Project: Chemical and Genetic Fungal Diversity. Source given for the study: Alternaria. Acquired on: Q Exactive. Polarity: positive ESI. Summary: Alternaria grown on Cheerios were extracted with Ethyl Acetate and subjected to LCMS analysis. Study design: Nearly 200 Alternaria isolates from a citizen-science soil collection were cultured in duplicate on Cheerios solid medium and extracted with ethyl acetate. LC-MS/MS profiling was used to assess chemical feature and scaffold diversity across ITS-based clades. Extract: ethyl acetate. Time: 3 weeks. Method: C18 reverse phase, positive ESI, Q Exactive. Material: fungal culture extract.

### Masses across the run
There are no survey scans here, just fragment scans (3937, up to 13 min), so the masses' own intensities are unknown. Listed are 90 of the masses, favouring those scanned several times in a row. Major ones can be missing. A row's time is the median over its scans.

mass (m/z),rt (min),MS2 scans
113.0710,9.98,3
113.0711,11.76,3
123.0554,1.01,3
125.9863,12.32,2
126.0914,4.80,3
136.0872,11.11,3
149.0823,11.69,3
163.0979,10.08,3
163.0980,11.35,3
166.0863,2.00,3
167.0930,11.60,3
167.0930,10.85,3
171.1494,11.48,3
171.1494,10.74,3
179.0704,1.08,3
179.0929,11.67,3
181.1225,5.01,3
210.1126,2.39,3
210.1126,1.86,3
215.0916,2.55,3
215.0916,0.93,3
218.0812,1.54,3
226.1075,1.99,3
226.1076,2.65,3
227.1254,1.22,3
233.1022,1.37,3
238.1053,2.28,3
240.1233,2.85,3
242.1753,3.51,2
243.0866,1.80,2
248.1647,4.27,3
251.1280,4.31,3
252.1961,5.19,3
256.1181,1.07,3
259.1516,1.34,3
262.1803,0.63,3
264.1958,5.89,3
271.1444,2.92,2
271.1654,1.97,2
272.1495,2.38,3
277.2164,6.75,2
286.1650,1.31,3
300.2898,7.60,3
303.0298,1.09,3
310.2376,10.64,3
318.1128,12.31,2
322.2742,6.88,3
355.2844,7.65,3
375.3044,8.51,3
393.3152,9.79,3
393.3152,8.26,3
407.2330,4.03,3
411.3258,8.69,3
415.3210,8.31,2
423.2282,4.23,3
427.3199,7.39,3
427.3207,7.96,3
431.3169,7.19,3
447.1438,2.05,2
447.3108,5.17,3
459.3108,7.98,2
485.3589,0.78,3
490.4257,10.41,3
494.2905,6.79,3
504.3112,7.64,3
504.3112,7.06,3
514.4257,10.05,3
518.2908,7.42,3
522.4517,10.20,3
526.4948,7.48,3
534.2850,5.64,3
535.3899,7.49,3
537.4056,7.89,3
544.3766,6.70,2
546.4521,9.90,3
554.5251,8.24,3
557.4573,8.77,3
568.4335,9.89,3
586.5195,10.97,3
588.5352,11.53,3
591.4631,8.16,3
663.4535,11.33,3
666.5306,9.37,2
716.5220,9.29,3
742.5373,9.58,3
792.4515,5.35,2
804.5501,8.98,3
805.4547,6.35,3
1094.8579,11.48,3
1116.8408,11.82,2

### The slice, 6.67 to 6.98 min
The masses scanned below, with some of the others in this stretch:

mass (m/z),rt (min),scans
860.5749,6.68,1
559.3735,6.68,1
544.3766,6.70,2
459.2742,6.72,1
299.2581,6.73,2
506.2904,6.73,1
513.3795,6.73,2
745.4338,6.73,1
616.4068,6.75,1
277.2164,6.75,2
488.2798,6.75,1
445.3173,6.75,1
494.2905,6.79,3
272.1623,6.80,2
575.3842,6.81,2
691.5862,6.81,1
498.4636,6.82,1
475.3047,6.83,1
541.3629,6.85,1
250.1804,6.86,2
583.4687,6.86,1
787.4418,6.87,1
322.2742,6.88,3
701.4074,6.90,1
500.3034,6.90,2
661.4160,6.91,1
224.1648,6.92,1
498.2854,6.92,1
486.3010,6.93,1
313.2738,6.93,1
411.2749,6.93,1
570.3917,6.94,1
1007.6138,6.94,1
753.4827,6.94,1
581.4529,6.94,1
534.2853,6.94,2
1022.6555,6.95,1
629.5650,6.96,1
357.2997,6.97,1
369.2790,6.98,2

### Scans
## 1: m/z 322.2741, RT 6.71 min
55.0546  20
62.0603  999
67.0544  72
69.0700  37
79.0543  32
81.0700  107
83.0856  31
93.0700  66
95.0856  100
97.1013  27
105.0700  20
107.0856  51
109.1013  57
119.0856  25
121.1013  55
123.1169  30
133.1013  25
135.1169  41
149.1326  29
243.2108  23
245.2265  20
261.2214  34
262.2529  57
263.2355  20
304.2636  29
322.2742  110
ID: A weak lead: NAE 18:3, C20H35NO2, [M+H]+.
Annotated peaks: m/z 62.0603 C2H8NO+; m/z 67.0544 C5H7+; m/z 81.0700 C6H9+; m/z 93.0700 C7H9+; m/z 95.0856 C7H11+; m/z 107.0856 C8H11+; m/z 109.1013 C8H13+; m/z 121.1013 C9H13+; m/z 135.1169 C10H15+; m/z 262.2529 C18H32N+ loss of C2H4O2; m/z 322.2742 precursor

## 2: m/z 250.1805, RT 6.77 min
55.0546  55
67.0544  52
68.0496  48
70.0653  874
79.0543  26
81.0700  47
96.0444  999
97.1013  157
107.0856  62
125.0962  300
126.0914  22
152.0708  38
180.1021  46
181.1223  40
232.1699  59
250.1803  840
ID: Tentatively 1-(2,3-dihydro-1H-pyrrol-1-yl)-2-methyldec-8-ene-1,3-dione, CC=CCCCCC(=O)C(C)C(=O)N1C=CCC1 (C15H23NO2, [M+H]+).
Annotated peaks: m/z 55.0546 C4H7+; m/z 67.0544 C5H7+; m/z 68.0496 C4H6N+; m/z 70.0653 C4H8N+; m/z 81.0700 C6H9+; m/z 96.0444 C5H6NO+; m/z 97.1013 C7H13+; m/z 107.0856 C8H11+; m/z 125.0962 C8H13O+; m/z 180.1021 C10H14NO2+ loss of C5H10; m/z 181.1223 C11H17O2+ loss of C4H7N; m/z 232.1699 C15H22NO+ loss of H2O; m/z 250.1803 precursor
Structure candidates for C15H23NO2 [M+H]+, most likely first: 1-(2,3-dihydro-1H-pyrrol-1-yl)-2-methyldec-8-ene-1,3-dione, CC=CCCCCC(=O)C(C)C(=O)N1C=CCC1, p=51%; none of these, p=49%

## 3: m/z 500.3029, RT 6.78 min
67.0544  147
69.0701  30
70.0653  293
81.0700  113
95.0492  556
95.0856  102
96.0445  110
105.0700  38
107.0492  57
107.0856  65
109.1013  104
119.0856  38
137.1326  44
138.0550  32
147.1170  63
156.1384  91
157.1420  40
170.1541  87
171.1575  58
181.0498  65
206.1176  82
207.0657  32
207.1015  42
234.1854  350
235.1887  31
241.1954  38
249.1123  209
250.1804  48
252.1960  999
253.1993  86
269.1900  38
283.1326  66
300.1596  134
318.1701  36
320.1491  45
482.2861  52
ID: Low-mass fragments fit 170.1541 C10H20NO+, 156.1384 C9H18NO+, 147.1170 C11H15+, 109.1013 C8H13+, 107.0856 C8H11+, 107.0492 C7H7O+, 96.0445 C5H6NO+, 95.0856 C7H11+, 95.0492 C6H7O+, 81.0700 C6H9+, 70.0653 C4H8N+, 67.0544 C5H7+. Often a marker: 70.0653 (proline immonium); isomers are possible. Ranked ion formulas (unconfirmed): C26H46NO6S+, score 0.14.

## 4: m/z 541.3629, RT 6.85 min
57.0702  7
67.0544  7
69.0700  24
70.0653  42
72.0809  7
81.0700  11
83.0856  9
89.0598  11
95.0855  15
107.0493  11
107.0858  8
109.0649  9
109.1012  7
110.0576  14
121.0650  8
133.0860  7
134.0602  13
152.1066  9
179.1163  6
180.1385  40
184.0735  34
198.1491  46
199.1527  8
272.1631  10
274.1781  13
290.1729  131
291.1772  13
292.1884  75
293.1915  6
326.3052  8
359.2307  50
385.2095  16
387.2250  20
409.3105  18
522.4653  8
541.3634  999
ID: Low-mass fragments fit 133.0860 C6H13O3+, 121.0650 C8H9O+, 109.1012 C8H13+, 109.0649 C7H9O+, 107.0858 C8H11+, 107.0493 C7H7O+, 95.0855 C7H11+, 89.0598 C4H9O2+, 83.0856 C6H11+, 81.0700 C6H9+, 72.0809 C4H10N+, 70.0653 C4H8N+, 69.0700 C5H9+, 67.0544 C5H7+, 57.0702 C4H9+. Often a marker: 70.0653 (proline immonium); isomers are possible.

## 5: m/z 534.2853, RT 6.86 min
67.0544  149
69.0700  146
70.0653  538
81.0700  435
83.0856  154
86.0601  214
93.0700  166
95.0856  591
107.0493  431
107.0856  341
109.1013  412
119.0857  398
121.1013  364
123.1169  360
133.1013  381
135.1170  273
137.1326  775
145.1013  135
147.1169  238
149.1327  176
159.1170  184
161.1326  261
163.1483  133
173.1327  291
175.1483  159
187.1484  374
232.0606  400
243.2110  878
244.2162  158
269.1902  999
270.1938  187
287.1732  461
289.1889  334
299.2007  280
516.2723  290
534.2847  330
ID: Ion formula C32H40NO6+; adduct and structure open.
Annotated peaks: m/z 67.0544 C5H7+; m/z 69.0700 C5H9+; m/z 70.0653 C4H8N+; m/z 81.0700 C6H9+; m/z 83.0856 C6H11+; m/z 86.0601 C4H8NO+; m/z 93.0700 C7H9+; m/z 95.0856 C7H11+; m/z 107.0493 C7H7O+; m/z 107.0856 C8H11+; m/z 109.1013 C8H13+; m/z 119.0857 C9H11+; m/z 121.1013 C9H13+; m/z 123.1169 C9H15+; m/z 133.1013 C10H13+; m/z 135.1170 C10H15+; m/z 137.1326 C10H17+; m/z 145.1013 C11H13+; m/z 147.1169 C11H15+; m/z 149.1327 C11H17+; m/z 159.1170 C12H15+; m/z 161.1326 C12H17+; m/z 163.1483 C12H19+; m/z 173.1327 C13H17+; m/z 175.1483 C13H19+; m/z 187.1484 C14H19+; m/z 232.0606 C12H10NO4+; m/z 243.2110 C18H27+; m/z 269.1902 C19H25O+; m/z 299.2007 C20H27O2+; m/z 534.2847 precursor

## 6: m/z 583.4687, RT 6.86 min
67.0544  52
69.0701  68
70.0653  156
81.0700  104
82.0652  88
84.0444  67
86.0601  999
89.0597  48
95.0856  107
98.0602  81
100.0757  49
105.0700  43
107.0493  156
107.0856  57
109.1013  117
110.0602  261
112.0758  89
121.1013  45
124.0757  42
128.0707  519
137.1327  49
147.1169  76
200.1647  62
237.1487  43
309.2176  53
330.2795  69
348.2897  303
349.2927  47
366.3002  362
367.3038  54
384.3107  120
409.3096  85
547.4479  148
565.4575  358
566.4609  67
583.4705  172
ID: Ion formula probably C33H63N2O6+.
Annotated peaks: m/z 67.0544 C5H7+; m/z 69.0701 C5H9+; m/z 70.0653 C4H8N+; m/z 81.0700 C6H9+; m/z 82.0652 C5H8N+; m/z 84.0444 C4H6NO+; m/z 86.0601 C4H8NO+; m/z 95.0856 C7H11+; m/z 98.0602 C5H8NO+; m/z 100.0757 C5H10NO+; m/z 105.0700 C8H9+; m/z 107.0493 C7H7O+; m/z 107.0856 C8H11+; m/z 109.1013 C8H13+; m/z 110.0602 C6H8NO+; m/z 112.0758 C6H10NO+; m/z 121.1013 C9H13+; m/z 124.0757 C7H10NO+; m/z 128.0707 C6H10NO2+; m/z 137.1327 C10H17+; m/z 147.1169 C11H15+; m/z 200.1647 C11H22NO2+; m/z 237.1487 C14H21O3+; m/z 309.2176 C17H29N2O3+; m/z 348.2897 C22H38NO2+; m/z 366.3002 C22H40NO3+; m/z 384.3107 C22H42NO4+; m/z 547.4479 C33H59N2O4+ loss of 2 H2O; m/z 565.4575 C33H61N2O5+ loss of H2O; m/z 583.4705 precursor

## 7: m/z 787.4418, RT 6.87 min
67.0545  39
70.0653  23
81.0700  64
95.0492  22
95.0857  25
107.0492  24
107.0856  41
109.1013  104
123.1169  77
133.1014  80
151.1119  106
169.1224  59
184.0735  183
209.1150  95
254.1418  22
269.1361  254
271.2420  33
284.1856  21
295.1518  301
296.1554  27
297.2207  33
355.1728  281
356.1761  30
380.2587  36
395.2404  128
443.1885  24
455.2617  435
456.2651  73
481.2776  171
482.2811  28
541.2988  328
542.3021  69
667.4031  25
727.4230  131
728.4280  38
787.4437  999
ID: Low-mass fragments fit 169.1224 C10H17O2+, 151.1119 C10H15O+, 133.1014 C10H13+, 123.1169 C9H15+, 109.1013 C8H13+, 107.0856 C8H11+, 107.0492 C7H7O+, 95.0857 C7H11+, 95.0492 C6H7O+, 81.0700 C6H9+, 70.0653 C4H8N+, 67.0545 C5H7+.

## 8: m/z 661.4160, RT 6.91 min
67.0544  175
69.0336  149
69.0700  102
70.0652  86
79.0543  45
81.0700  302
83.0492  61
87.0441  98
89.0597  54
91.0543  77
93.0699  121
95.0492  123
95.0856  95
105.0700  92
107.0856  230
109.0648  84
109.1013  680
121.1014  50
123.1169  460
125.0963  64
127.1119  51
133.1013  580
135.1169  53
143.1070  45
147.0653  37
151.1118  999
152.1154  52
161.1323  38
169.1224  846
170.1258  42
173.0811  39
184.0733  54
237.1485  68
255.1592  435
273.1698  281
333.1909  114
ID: Ranked ion formulas (unconfirmed): C34H61O12+, score 0.82. Top candidate: [M+H]+ of C34H60O12. Under C34H61O12+: fragments: 333.1909 C16H29O7+, 273.1698 C14H25O5+, 255.1592 C14H23O4+, 237.1485 C14H21O3+, 169.1224 C10H17O2+, 151.1118 C10H15O+, 143.1070 C8H15O2+, 135.1169 C10H15+, 133.1013 C10H13+, 127.1119 C8H15O+, 125.0963 C8H13O+, 123.1169 C9H15+, 121.1014 C9H13+, 109.1013 C8H13+, 109.0648 C7H9O+, 107.0856 C8H11+, 105.0700 C8H9+, 95.0856 C7H11+, 95.0492 C6H7O+, 93.0699 C7H9+, 91.0543 C7H7+, 89.0597 C4H9O2+, 87.0441 C4H7O2+, 83.0492 C5H7O+, 81.0700 C6H9+, 79.0543 C6H7+, 69.0700 C5H9+, 69.0336 C4H5O+, 67.0544 C5H7+.

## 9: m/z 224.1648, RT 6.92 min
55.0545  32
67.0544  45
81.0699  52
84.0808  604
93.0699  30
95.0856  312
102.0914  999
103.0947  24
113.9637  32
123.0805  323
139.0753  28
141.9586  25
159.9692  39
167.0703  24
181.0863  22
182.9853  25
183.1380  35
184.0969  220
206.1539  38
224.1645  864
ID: Ion formula C13H22NO2+; adduct and structure open.
Annotated peaks: m/z 67.0544 C5H7+; m/z 81.0699 C6H9+; m/z 84.0808 C5H10N+; m/z 95.0856 C7H11+; m/z 102.0914 C5H12NO+; m/z 123.0805 C8H11O+; m/z 224.1645 precursor

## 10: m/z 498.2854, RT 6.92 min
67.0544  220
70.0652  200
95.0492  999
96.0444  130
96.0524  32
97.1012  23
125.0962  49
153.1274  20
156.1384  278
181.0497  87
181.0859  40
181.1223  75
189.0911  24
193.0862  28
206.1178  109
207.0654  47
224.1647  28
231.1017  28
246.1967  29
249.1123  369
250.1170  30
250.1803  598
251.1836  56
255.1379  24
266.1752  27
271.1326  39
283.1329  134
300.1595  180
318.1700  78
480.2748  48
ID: Ion formula probably C29H40NO6+.
Annotated peaks: m/z 67.0544 C5H7+; m/z 70.0652 C4H8N+; m/z 95.0492 C6H7O+; m/z 96.0444 C5H6NO+; m/z 125.0962 C8H13O+; m/z 156.1384 C9H18NO+; m/z 181.0497 C9H9O4+; m/z 181.1223 C11H17O2+; m/z 206.1178 C12H16NO2+; m/z 207.0654 C11H11O4+; m/z 249.1123 C14H17O4+; m/z 250.1803 C15H24NO2+; m/z 283.1329 C18H19O3+; m/z 300.1595 C18H22NO3+; m/z 318.1700 C18H24NO4+; m/z 480.2748 C29H38NO5+ loss of H2O

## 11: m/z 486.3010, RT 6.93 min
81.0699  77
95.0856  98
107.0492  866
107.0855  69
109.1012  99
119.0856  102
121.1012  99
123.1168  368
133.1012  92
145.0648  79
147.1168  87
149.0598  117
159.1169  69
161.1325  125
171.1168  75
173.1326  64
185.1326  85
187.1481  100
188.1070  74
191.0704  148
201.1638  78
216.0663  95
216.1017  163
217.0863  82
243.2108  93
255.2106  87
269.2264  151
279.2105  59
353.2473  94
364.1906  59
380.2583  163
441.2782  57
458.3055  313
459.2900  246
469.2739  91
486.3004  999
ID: Ion formula probably C32H40NO3+.
Annotated peaks: m/z 81.0699 C6H9+; m/z 95.0856 C7H11+; m/z 107.0492 C7H7O+; m/z 107.0855 C8H11+; m/z 109.1012 C8H13+; m/z 119.0856 C9H11+; m/z 121.1012 C9H13+; m/z 123.1168 C9H15+; m/z 133.1012 C10H13+; m/z 145.0648 C10H9O+; m/z 147.1168 C11H15+; m/z 149.0598 C9H9O2+; m/z 159.1169 C12H15+; m/z 161.1325 C12H17+; m/z 171.1168 C13H15+; m/z 173.1326 C13H17+; m/z 185.1326 C14H17+; m/z 187.1481 C14H19+; m/z 188.1070 C12H14NO+; m/z 191.0704 C11H11O3+; m/z 201.1638 C15H21+; m/z 216.0663 C12H10NO3+; m/z 216.1017 C13H14NO2+; m/z 217.0863 C13H13O3+; m/z 243.2108 C18H27+; m/z 255.2106 C19H27+; m/z 269.2264 C20H29+; m/z 279.2105 C21H27+; m/z 353.2473 C24H33O2+; m/z 364.1906 C23H26NO3+; m/z 380.2583 C25H34NO2+; m/z 441.2782 C31H37O2+ loss of CH3NO; m/z 458.3055 C31H40NO2+ loss of CO; m/z 459.2900 C31H39O3+ loss of HCN; m/z 469.2739 C32H37O3+ loss of NH3; m/z 486.3004 precursor

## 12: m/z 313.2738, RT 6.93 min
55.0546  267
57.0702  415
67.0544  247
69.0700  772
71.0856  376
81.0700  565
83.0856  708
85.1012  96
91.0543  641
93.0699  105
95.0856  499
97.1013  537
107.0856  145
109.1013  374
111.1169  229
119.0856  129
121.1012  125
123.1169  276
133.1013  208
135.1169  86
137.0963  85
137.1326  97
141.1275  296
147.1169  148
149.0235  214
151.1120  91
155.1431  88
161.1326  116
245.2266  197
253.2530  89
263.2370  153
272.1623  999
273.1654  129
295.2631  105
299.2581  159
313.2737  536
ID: Ion formula C19H37O3+; adduct and structure open.
Annotated peaks: m/z 55.0546 C4H7+; m/z 57.0702 C4H9+; m/z 67.0544 C5H7+; m/z 69.0700 C5H9+; m/z 71.0856 C5H11+; m/z 81.0700 C6H9+; m/z 83.0856 C6H11+; m/z 85.1012 C6H13+; m/z 91.0543 C7H7+; m/z 93.0699 C7H9+; m/z 95.0856 C7H11+; m/z 97.1013 C7H13+; m/z 107.0856 C8H11+; m/z 109.1013 C8H13+; m/z 111.1169 C8H15+; m/z 119.0856 C9H11+; m/z 121.1012 C9H13+; m/z 123.1169 C9H15+; m/z 133.1013 C10H13+; m/z 135.1169 C10H15+; m/z 137.0963 C9H13O+; m/z 137.1326 C10H17+; m/z 141.1275 C9H17O+; m/z 147.1169 C11H15+; m/z 151.1120 C10H15O+; m/z 155.1431 C10H19O+; m/z 161.1326 C12H17+; m/z 245.2266 C18H29+; m/z 253.2530 C17H33O+ loss of C2H4O2; m/z 263.2370 C18H31O+; m/z 295.2631 C19H35O2+ loss of H2O; m/z 299.2581 C18H35O3+ loss of CH2; m/z 313.2737 precursor
Structure candidates for C19H36O3 [M+H]+, most likely first: CCCCCCCCC1OC1CCCCCCCC(=O)OC, p=11%; none of these, p=89%

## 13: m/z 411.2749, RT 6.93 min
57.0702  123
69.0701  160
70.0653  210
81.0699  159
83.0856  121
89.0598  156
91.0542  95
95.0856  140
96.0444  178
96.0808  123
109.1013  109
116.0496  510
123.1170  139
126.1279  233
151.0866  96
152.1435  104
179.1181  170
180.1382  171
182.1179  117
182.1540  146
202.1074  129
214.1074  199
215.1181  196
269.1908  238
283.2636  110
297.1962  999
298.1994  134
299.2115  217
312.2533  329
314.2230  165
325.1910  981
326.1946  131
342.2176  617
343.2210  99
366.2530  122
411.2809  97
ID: Losses from the precursor: CH3NO to 366.2530. Low-mass fragments fit 152.1435 C10H18N+, 151.0866 C8H11N2O+, 126.1279 C8H16N+, 123.1170 C9H15+, 116.0496 C8H6N+, 109.1013 C8H13+, 96.0808 C6H10N+, 96.0444 C5H6NO+, 95.0856 C7H11+, 91.0542 C7H7+, 89.0598 C4H9O2+, 83.0856 C6H11+, 81.0699 C6H9+, 70.0653 C4H8N+, 69.0701 C5H9+, 57.0702 C4H9+. Often a marker: 89.0598 (polyethylene glycol unit), 70.0653 (proline immonium); isomers are possible.

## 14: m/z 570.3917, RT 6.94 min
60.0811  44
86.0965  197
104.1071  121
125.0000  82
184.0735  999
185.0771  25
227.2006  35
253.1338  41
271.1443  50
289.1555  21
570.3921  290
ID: Ion formula probably C31H57NO6P+.
Annotated peaks: m/z 60.0811 C3H10N+; m/z 86.0965 C5H12N+; m/z 104.1071 C5H14NO+; m/z 125.0000 C2H6O4P+; m/z 184.0735 C5H15NO4P+; m/z 570.3921 precursor

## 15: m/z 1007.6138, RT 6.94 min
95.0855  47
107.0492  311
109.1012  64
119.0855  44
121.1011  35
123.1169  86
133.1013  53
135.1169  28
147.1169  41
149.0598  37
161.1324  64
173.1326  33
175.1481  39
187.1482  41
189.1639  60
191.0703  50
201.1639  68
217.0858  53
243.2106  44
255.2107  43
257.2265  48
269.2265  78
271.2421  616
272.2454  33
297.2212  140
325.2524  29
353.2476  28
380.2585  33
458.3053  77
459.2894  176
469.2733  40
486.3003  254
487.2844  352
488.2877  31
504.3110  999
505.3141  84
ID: The ion at 504.3110 would be the monomer if this is a proton-bound dimer. Low-mass fragments fit 161.1324 C12H17+, 133.1013 C10H13+, 123.1169 C9H15+, 109.1012 C8H13+, 107.0492 C7H7O+.

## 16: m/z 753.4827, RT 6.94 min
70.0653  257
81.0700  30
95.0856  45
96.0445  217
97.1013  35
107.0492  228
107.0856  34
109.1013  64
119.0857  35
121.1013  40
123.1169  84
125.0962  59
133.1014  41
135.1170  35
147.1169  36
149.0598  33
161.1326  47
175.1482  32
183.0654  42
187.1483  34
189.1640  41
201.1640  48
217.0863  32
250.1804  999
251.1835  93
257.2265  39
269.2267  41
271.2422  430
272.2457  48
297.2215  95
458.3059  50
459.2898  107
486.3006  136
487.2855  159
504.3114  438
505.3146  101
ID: Low-mass fragments fit 125.0962 C8H13O+, 123.1169 C9H15+, 109.1013 C8H13+, 107.0492 C7H7O+, 96.0445 C5H6NO+, 70.0653 C4H8N+. Often a marker: 70.0653 (proline immonium); isomers are possible.

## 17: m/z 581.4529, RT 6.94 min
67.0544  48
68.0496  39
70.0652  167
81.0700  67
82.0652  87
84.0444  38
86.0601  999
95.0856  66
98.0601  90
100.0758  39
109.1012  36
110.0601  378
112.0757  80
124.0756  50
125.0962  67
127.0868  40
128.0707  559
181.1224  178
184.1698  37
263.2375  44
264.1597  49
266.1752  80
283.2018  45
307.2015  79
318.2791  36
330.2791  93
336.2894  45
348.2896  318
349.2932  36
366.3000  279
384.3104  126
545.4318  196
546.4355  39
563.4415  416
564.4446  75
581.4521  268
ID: Ion formula C33H61N2O6+; adduct and structure open.
Annotated peaks: m/z 67.0544 C5H7+; m/z 70.0652 C4H8N+; m/z 81.0700 C6H9+; m/z 82.0652 C5H8N+; m/z 86.0601 C4H8NO+; m/z 95.0856 C7H11+; m/z 98.0601 C5H8NO+; m/z 110.0601 C6H8NO+; m/z 112.0757 C6H10NO+; m/z 124.0756 C7H10NO+; m/z 125.0962 C8H13O+; m/z 128.0707 C6H10NO2+; m/z 181.1224 C11H17O2+; m/z 263.2375 C18H31O+; m/z 264.1597 C15H22NO3+; m/z 266.1752 C15H24NO3+; m/z 283.2018 C15H27N2O3+; m/z 307.2015 C17H27N2O3+; m/z 330.2791 C22H36NO+; m/z 336.2894 C21H38NO2+; m/z 348.2896 C22H38NO2+; m/z 366.3000 C22H40NO3+; m/z 384.3104 C22H42NO4+; m/z 545.4318 C33H57N2O4+ loss of 2 H2O; m/z 563.4415 C33H59N2O5+ loss of H2O; m/z 581.4521 precursor

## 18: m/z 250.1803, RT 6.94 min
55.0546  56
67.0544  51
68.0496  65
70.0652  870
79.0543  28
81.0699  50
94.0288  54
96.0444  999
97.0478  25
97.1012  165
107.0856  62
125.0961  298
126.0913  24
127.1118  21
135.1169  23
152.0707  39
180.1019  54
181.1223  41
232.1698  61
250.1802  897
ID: Ion formula C15H24NO2+; adduct and structure open.
Annotated peaks: m/z 55.0546 C4H7+; m/z 67.0544 C5H7+; m/z 68.0496 C4H6N+; m/z 70.0652 C4H8N+; m/z 81.0699 C6H9+; m/z 94.0288 C5H4NO+; m/z 96.0444 C5H6NO+; m/z 97.1012 C7H13+; m/z 107.0856 C8H11+; m/z 125.0961 C8H13O+; m/z 180.1019 C10H14NO2+ loss of C5H10; m/z 181.1223 C11H17O2+ loss of C4H7N; m/z 232.1698 C15H22NO+ loss of H2O; m/z 250.1802 precursor

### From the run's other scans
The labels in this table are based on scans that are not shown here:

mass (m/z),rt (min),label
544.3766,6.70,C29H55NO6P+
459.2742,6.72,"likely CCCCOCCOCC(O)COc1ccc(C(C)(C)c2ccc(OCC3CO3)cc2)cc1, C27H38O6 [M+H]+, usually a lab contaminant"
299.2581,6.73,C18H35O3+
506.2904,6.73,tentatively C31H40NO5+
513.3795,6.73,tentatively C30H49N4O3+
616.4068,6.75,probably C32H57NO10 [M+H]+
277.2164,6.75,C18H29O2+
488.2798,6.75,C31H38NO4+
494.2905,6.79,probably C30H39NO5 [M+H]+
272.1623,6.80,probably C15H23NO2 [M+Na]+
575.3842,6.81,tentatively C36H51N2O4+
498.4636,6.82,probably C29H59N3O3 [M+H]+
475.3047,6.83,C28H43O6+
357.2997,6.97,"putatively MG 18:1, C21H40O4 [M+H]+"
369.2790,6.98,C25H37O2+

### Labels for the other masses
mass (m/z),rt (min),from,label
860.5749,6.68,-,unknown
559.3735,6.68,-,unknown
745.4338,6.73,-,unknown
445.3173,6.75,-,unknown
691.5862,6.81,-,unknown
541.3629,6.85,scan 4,unknown
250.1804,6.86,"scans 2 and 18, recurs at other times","tentatively 1-(2,3-dihydro-1H-pyrrol-1-yl)-2-methyldec-8-ene-1,3-dione, C15H23NO2 [M+H]+ (perhaps background, or a peak's tail)"
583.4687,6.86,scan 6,tentatively C33H63N2O6+
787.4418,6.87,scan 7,unknown
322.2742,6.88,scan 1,"tentatively NAE 18:3, C20H35NO2 [M+H]+"
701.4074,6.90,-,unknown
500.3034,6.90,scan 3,unknown
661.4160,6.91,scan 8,unknown
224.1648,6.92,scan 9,C13H22NO2+
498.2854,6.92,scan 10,tentatively C29H40NO6+
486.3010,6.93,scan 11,tentatively C32H40NO3+
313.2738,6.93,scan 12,C19H37O3+
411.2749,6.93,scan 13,unknown
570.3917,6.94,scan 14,tentatively C31H57NO6P+
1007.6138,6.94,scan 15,unknown
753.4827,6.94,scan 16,unknown
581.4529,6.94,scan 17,C33H61N2O6+
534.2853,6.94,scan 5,C32H40NO6+
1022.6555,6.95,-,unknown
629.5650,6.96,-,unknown